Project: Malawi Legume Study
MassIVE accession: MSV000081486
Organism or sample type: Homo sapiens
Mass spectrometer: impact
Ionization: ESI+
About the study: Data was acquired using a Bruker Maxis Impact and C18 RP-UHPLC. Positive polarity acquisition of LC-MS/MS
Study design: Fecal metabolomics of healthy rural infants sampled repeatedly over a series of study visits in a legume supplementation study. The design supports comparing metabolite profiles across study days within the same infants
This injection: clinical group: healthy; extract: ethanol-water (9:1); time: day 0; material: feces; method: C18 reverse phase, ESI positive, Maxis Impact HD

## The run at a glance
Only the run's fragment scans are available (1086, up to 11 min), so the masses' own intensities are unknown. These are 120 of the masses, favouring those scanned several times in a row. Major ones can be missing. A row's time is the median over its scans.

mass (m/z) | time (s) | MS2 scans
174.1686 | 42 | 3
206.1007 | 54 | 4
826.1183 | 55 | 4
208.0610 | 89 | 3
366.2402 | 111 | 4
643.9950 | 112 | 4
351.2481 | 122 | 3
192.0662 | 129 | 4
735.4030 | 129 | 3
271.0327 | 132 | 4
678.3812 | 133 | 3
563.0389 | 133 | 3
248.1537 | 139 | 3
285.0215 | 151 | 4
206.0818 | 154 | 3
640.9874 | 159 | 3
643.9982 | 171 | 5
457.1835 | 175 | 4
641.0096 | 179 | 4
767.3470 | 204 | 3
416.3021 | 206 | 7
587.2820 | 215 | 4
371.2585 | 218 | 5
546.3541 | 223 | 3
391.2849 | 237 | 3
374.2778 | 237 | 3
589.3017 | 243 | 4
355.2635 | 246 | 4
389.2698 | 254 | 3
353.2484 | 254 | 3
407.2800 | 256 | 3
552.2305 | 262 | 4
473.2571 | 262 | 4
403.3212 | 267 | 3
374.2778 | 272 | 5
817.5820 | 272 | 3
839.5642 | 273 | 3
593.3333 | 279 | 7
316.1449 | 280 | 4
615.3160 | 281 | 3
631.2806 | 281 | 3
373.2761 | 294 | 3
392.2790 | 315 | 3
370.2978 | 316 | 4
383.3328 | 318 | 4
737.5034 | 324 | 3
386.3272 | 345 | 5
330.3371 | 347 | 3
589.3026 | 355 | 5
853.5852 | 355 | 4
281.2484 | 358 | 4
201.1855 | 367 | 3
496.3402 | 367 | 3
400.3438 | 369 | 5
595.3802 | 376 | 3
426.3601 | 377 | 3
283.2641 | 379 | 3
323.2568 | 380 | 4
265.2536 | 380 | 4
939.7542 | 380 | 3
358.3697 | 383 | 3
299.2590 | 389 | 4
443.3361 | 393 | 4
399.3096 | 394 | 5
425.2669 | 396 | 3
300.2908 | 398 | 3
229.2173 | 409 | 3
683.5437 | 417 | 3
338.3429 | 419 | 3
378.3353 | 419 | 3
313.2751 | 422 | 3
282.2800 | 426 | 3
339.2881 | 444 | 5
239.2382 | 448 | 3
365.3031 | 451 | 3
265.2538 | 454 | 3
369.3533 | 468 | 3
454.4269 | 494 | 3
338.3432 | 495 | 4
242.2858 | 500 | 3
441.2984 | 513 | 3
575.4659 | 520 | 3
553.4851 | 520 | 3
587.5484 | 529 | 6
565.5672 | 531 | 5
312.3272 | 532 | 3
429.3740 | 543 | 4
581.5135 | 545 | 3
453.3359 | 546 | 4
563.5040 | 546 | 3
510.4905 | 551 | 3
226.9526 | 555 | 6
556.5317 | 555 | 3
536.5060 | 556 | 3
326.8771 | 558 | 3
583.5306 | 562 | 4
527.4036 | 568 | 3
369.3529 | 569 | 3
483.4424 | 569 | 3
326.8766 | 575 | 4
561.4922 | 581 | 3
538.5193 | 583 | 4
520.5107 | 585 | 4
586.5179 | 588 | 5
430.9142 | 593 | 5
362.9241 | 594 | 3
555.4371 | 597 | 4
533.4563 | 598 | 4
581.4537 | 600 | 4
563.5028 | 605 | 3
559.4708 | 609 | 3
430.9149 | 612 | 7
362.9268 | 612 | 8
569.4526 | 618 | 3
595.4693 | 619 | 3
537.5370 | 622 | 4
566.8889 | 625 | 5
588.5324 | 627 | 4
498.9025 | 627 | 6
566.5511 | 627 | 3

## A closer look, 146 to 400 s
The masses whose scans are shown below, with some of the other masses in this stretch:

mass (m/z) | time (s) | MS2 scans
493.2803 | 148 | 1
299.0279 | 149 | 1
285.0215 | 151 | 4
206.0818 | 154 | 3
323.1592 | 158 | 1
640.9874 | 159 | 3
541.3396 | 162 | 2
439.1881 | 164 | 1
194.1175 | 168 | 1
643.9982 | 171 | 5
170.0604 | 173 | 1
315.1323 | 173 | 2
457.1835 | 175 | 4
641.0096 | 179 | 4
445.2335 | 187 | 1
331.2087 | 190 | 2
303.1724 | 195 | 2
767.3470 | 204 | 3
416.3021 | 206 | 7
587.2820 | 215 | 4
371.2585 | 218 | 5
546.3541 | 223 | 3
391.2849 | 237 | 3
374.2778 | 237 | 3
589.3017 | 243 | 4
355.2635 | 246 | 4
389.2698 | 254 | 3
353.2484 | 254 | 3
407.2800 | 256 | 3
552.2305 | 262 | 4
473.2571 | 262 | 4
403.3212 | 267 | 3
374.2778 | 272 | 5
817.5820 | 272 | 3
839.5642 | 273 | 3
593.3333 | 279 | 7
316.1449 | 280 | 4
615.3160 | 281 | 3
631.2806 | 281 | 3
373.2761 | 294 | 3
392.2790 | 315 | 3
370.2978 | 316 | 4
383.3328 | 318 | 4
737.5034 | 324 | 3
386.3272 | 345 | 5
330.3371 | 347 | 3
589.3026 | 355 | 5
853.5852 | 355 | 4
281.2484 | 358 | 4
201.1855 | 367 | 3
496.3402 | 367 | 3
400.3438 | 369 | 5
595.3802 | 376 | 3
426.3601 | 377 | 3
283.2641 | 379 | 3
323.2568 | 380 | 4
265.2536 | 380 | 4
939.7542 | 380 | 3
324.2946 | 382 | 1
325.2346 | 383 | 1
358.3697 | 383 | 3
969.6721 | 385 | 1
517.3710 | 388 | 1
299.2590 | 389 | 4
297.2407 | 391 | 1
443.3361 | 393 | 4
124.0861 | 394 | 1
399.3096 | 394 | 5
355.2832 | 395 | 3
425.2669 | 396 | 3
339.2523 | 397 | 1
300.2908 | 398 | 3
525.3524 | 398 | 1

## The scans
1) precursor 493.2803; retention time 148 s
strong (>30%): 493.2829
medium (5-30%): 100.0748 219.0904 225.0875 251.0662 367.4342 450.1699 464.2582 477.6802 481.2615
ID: Ion formula probably C28H37N4O4+. A better scan would help confirm this.

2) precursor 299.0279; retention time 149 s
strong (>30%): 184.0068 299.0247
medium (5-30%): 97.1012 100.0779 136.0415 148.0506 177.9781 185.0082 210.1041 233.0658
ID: Composition C10H11N4O3S2+; not identified further. A better scan would help confirm this.

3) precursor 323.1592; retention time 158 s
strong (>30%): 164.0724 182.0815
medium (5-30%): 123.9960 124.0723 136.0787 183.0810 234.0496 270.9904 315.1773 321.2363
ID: Ion formula probably C16H23N2O5+. A better scan would help confirm this.

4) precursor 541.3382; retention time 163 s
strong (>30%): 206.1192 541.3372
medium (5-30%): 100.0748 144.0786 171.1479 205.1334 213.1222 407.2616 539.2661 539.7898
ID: Ion formula probably C30H45N4O5+. A better scan would help confirm this. Estimated probability 0.78.
Annotated peaks: 100.0748 C5H10NO+ | 171.1479 C9H19N2O+ | 205.1334 C12H17N2O+ | 206.1192 C12H16NO2+ | 213.1222 C10H17N2O3+ | 407.2616 C27H35O3+ | 541.3372 C30H45N4O5+ (precursor)

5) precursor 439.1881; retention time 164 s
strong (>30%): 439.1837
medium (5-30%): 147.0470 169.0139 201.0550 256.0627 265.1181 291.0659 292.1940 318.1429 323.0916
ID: Ion formula probably C24H27N2O6+. A better scan would help confirm this. Estimated probability 0.75.
Annotated peaks: 169.0139 C7H5O5+ | 201.0550 C12H9O3+ | 256.0627 C14H10NO4+ | 265.1181 C13H17N2O4+ | 291.0659 C18H11O4+ | 323.0916 C19H15O5+ | 439.1837 C24H27N2O6+ (precursor)

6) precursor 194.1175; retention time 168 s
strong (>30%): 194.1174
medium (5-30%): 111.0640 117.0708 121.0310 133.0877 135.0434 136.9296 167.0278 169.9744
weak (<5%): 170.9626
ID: Ion C11H16NO2+, likely [M+H]+ of C11H15NO2; structure open.

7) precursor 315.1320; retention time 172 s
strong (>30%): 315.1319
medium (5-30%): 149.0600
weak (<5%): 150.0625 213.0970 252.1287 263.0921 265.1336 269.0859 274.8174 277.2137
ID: Formula: undetermined. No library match.

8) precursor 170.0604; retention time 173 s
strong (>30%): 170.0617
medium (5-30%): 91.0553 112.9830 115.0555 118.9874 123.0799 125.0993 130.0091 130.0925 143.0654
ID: Low-mass fragments fit 115.0555 C9H7+, 91.0553 C7H7+. Possible markers: 91.0553 (benzyl or tropylium). Formula: undetermined. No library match.

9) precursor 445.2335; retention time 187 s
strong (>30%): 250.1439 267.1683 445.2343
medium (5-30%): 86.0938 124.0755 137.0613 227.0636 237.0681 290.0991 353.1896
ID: Ion formula probably C24H33N2O6+. A better scan would help confirm this.

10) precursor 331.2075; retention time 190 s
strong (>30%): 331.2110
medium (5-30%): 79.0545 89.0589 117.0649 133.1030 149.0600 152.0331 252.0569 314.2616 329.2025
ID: Low-mass fragments fit 117.0649 C4H9N2O2+, 89.0589 C4H9O2+, 79.0545 C6H7+. Possible markers: 89.0589 (polyethylene glycol unit). Formula: undetermined. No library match.

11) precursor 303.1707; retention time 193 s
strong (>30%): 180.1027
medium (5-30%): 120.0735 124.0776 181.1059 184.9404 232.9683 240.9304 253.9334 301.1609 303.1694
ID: Ion C17H23N2O3+, likely [M+H]+ of C17H22N2O3; structure open. A better scan would help confirm this. Estimated probability 0.85.
Annotated peaks: 180.1027 C10H14NO2+ | 303.1694 C17H23N2O3+ (precursor)

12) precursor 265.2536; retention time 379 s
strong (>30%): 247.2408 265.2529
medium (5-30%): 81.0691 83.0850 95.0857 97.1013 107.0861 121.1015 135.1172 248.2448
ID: Composition C18H33O+; not identified further. Estimated probability 1.00. Likely class: Fatty Acyls.
Annotated peaks: 81.0691 C6H9+ | 83.0850 C6H11+ | 95.0857 C7H11+ | 97.1013 C7H13+ | 107.0861 C8H11+ | 121.1015 C9H13+ | 135.1172 C10H15+ | 247.2408 C18H31+ loss of H2O | 265.2529 C18H33O+ (precursor)

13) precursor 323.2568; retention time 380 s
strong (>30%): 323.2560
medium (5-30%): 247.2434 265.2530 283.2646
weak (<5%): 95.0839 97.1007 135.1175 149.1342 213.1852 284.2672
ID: Ion formula probably C18H36NaO3+. Estimated probability 0.85.
Annotated peaks: 97.1007 C7H13+ | 135.1175 C10H15+ | 213.1852 C13H25O2+ | 247.2434 C18H31+ | 265.2530 C18H33O+ | 283.2646 C18H35O2+ loss of HNaO | 323.2560 C18H36NaO3+ (precursor)

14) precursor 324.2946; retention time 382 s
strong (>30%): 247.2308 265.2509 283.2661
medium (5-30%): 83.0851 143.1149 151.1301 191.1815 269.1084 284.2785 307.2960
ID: Low-mass fragments fit 83.0851 C6H11+. Formula: undetermined. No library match.

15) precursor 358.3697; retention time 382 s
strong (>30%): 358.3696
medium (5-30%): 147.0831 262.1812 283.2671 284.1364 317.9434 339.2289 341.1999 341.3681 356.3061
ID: Ion formula probably C22H48NO2+.

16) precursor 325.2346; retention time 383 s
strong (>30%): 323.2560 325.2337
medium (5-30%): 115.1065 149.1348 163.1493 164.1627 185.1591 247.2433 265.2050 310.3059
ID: Composition C17H34NaO4+; not identified further. Another ion of the same compound would help confirm this. Some main peaks are unassigned, so the spectrum may be mixed.

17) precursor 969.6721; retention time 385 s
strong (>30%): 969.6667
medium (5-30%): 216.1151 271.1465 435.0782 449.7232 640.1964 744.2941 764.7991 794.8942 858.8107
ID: Ion formula probably C48H98NaO17+. Another ion of the same compound would help confirm this.

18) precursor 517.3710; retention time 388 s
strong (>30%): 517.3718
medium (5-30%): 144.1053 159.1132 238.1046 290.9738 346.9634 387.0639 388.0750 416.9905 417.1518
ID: Composition C26H54NaO8+; not identified further. Another ion of the same compound would help confirm this.

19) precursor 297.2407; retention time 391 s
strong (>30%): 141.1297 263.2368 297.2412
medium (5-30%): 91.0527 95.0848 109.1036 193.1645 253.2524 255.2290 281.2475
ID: Ion formula probably C18H33O3+. A better scan would help confirm this.

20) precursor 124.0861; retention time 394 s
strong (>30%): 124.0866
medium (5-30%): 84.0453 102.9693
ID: Ion formula probably C6H10N3+. A better scan would help confirm this.

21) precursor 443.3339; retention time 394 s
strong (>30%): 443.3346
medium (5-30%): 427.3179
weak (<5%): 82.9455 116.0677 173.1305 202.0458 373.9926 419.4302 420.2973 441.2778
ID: Ion formula probably C23H48NaO6+. Another ion of the same compound would help confirm this.

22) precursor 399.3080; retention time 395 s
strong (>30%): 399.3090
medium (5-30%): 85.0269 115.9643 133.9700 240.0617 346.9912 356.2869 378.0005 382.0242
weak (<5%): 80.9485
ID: Composition C21H44NaO5+; not identified further. Another ion of the same compound would help confirm this.

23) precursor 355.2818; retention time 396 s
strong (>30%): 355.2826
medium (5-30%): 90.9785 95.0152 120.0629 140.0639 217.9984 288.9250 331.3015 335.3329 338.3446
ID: Ion formula probably C21H39O4+. A better scan would help confirm this.

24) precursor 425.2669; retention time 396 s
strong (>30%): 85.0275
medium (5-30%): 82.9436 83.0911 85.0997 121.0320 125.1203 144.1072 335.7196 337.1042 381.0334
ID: Ion formula probably C27H37O4+. A better scan would help confirm this. Some main peaks are unassigned, so the spectrum may be mixed.

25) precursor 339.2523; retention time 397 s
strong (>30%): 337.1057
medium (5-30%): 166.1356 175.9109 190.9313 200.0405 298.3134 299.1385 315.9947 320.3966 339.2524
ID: Ion formula probably C20H35O4+. A better scan would help confirm this. Some main peaks are unassigned, so the spectrum may be mixed.

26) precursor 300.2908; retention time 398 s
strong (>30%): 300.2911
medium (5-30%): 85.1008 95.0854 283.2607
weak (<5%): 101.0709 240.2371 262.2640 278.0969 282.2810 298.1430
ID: Ion C18H38NO2+, likely [M+H]+ of C18H37NO2; structure open.

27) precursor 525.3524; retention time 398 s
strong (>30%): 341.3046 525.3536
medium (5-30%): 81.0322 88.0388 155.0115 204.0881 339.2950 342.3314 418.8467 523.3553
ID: Low-mass fragments fit 88.0388 C3H6NO2+. Formula: undetermined. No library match.

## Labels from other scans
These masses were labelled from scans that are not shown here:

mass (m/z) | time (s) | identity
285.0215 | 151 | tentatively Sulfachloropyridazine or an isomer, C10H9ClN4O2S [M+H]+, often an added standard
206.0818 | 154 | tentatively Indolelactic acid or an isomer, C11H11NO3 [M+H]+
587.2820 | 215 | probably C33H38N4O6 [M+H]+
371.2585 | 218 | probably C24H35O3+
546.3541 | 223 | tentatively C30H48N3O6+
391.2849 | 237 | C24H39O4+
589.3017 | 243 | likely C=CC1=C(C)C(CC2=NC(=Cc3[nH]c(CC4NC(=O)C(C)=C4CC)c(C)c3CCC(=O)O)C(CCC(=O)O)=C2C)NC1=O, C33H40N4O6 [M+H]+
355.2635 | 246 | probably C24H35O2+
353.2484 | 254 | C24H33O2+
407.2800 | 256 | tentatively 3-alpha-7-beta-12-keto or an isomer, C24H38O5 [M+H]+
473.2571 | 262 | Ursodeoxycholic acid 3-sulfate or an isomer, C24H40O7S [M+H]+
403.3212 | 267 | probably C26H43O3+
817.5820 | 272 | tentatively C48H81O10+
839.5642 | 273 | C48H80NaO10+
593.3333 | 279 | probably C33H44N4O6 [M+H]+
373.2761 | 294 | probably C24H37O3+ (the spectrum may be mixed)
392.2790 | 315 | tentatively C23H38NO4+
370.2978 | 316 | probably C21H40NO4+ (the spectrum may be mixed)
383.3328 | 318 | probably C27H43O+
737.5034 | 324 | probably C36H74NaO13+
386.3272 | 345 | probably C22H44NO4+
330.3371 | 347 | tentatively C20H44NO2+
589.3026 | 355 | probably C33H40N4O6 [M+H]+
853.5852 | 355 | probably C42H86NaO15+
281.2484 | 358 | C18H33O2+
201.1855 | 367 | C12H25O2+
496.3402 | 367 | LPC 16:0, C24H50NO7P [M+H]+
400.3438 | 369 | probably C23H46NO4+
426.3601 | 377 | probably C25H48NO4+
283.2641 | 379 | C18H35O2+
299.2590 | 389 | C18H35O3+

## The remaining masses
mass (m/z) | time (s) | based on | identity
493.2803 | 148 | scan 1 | tentatively C28H37N4O4+
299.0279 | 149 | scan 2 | probably C10H11N4O3S2+
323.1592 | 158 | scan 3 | tentatively C16H23N2O5+
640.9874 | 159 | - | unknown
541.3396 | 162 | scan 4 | tentatively C30H45N4O5+
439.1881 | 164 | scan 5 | tentatively C24H27N2O6+
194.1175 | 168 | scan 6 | probably C11H15NO2 [M+H]+
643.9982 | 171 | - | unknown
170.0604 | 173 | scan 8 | unknown
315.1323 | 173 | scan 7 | unknown
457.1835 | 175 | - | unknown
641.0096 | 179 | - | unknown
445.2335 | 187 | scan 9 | tentatively C24H33N2O6+
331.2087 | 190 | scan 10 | unknown
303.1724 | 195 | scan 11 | probably C17H22N2O3 [M+H]+
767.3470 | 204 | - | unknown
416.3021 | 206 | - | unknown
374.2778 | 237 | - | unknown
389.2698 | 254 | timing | probably [M+H-H2O]+ of the molecule that gives 407.2800 (tentatively 3-alpha-7-beta-12-keto or an isomer)
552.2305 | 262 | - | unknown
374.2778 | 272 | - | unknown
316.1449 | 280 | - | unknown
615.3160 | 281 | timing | probably [M+Na]+ of the molecule that gives 593.3333 (C33H44N4O6)
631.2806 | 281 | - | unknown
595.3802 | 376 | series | probably an ethoxylated polymer, one of a series 44.026 Da apart in neutral mass
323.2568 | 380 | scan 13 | tentatively C18H36NaO3+
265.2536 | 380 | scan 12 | C18H33O+
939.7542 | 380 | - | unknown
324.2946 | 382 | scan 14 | unknown
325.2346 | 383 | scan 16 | probably C17H34NaO4+ (the spectrum may be mixed)
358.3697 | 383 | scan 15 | tentatively C22H48NO2+
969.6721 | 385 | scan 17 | tentatively C48H98NaO17+
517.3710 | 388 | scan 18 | probably C26H54NaO8+
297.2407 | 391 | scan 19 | tentatively C18H33O3+
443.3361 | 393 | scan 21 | tentatively C23H48NaO6+
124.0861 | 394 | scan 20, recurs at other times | tentatively C6H10N3+ (perhaps background, or a peak's tail)
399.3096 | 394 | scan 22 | probably C21H44NaO5+
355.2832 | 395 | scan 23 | tentatively C21H39O4+
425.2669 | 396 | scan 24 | tentatively C27H37O4+ (the spectrum may be mixed)
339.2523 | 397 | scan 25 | tentatively C20H35O4+ (the spectrum may be mixed)
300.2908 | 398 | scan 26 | probably C18H37NO2 [M+H]+
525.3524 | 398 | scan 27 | unknown

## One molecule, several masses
- At 256 s, 2 masses probably come from one molecule, tentatively 3-alpha-7-beta-12-keto or an isomer (C24H38O5): 407.2800 [M+H]+ and 389.2698 [M+H-H2O]+.
- At 279 s, 2 masses probably come from one molecule, C33H44N4O6: 593.3333 [M+H]+ and 615.3160 [M+Na]+.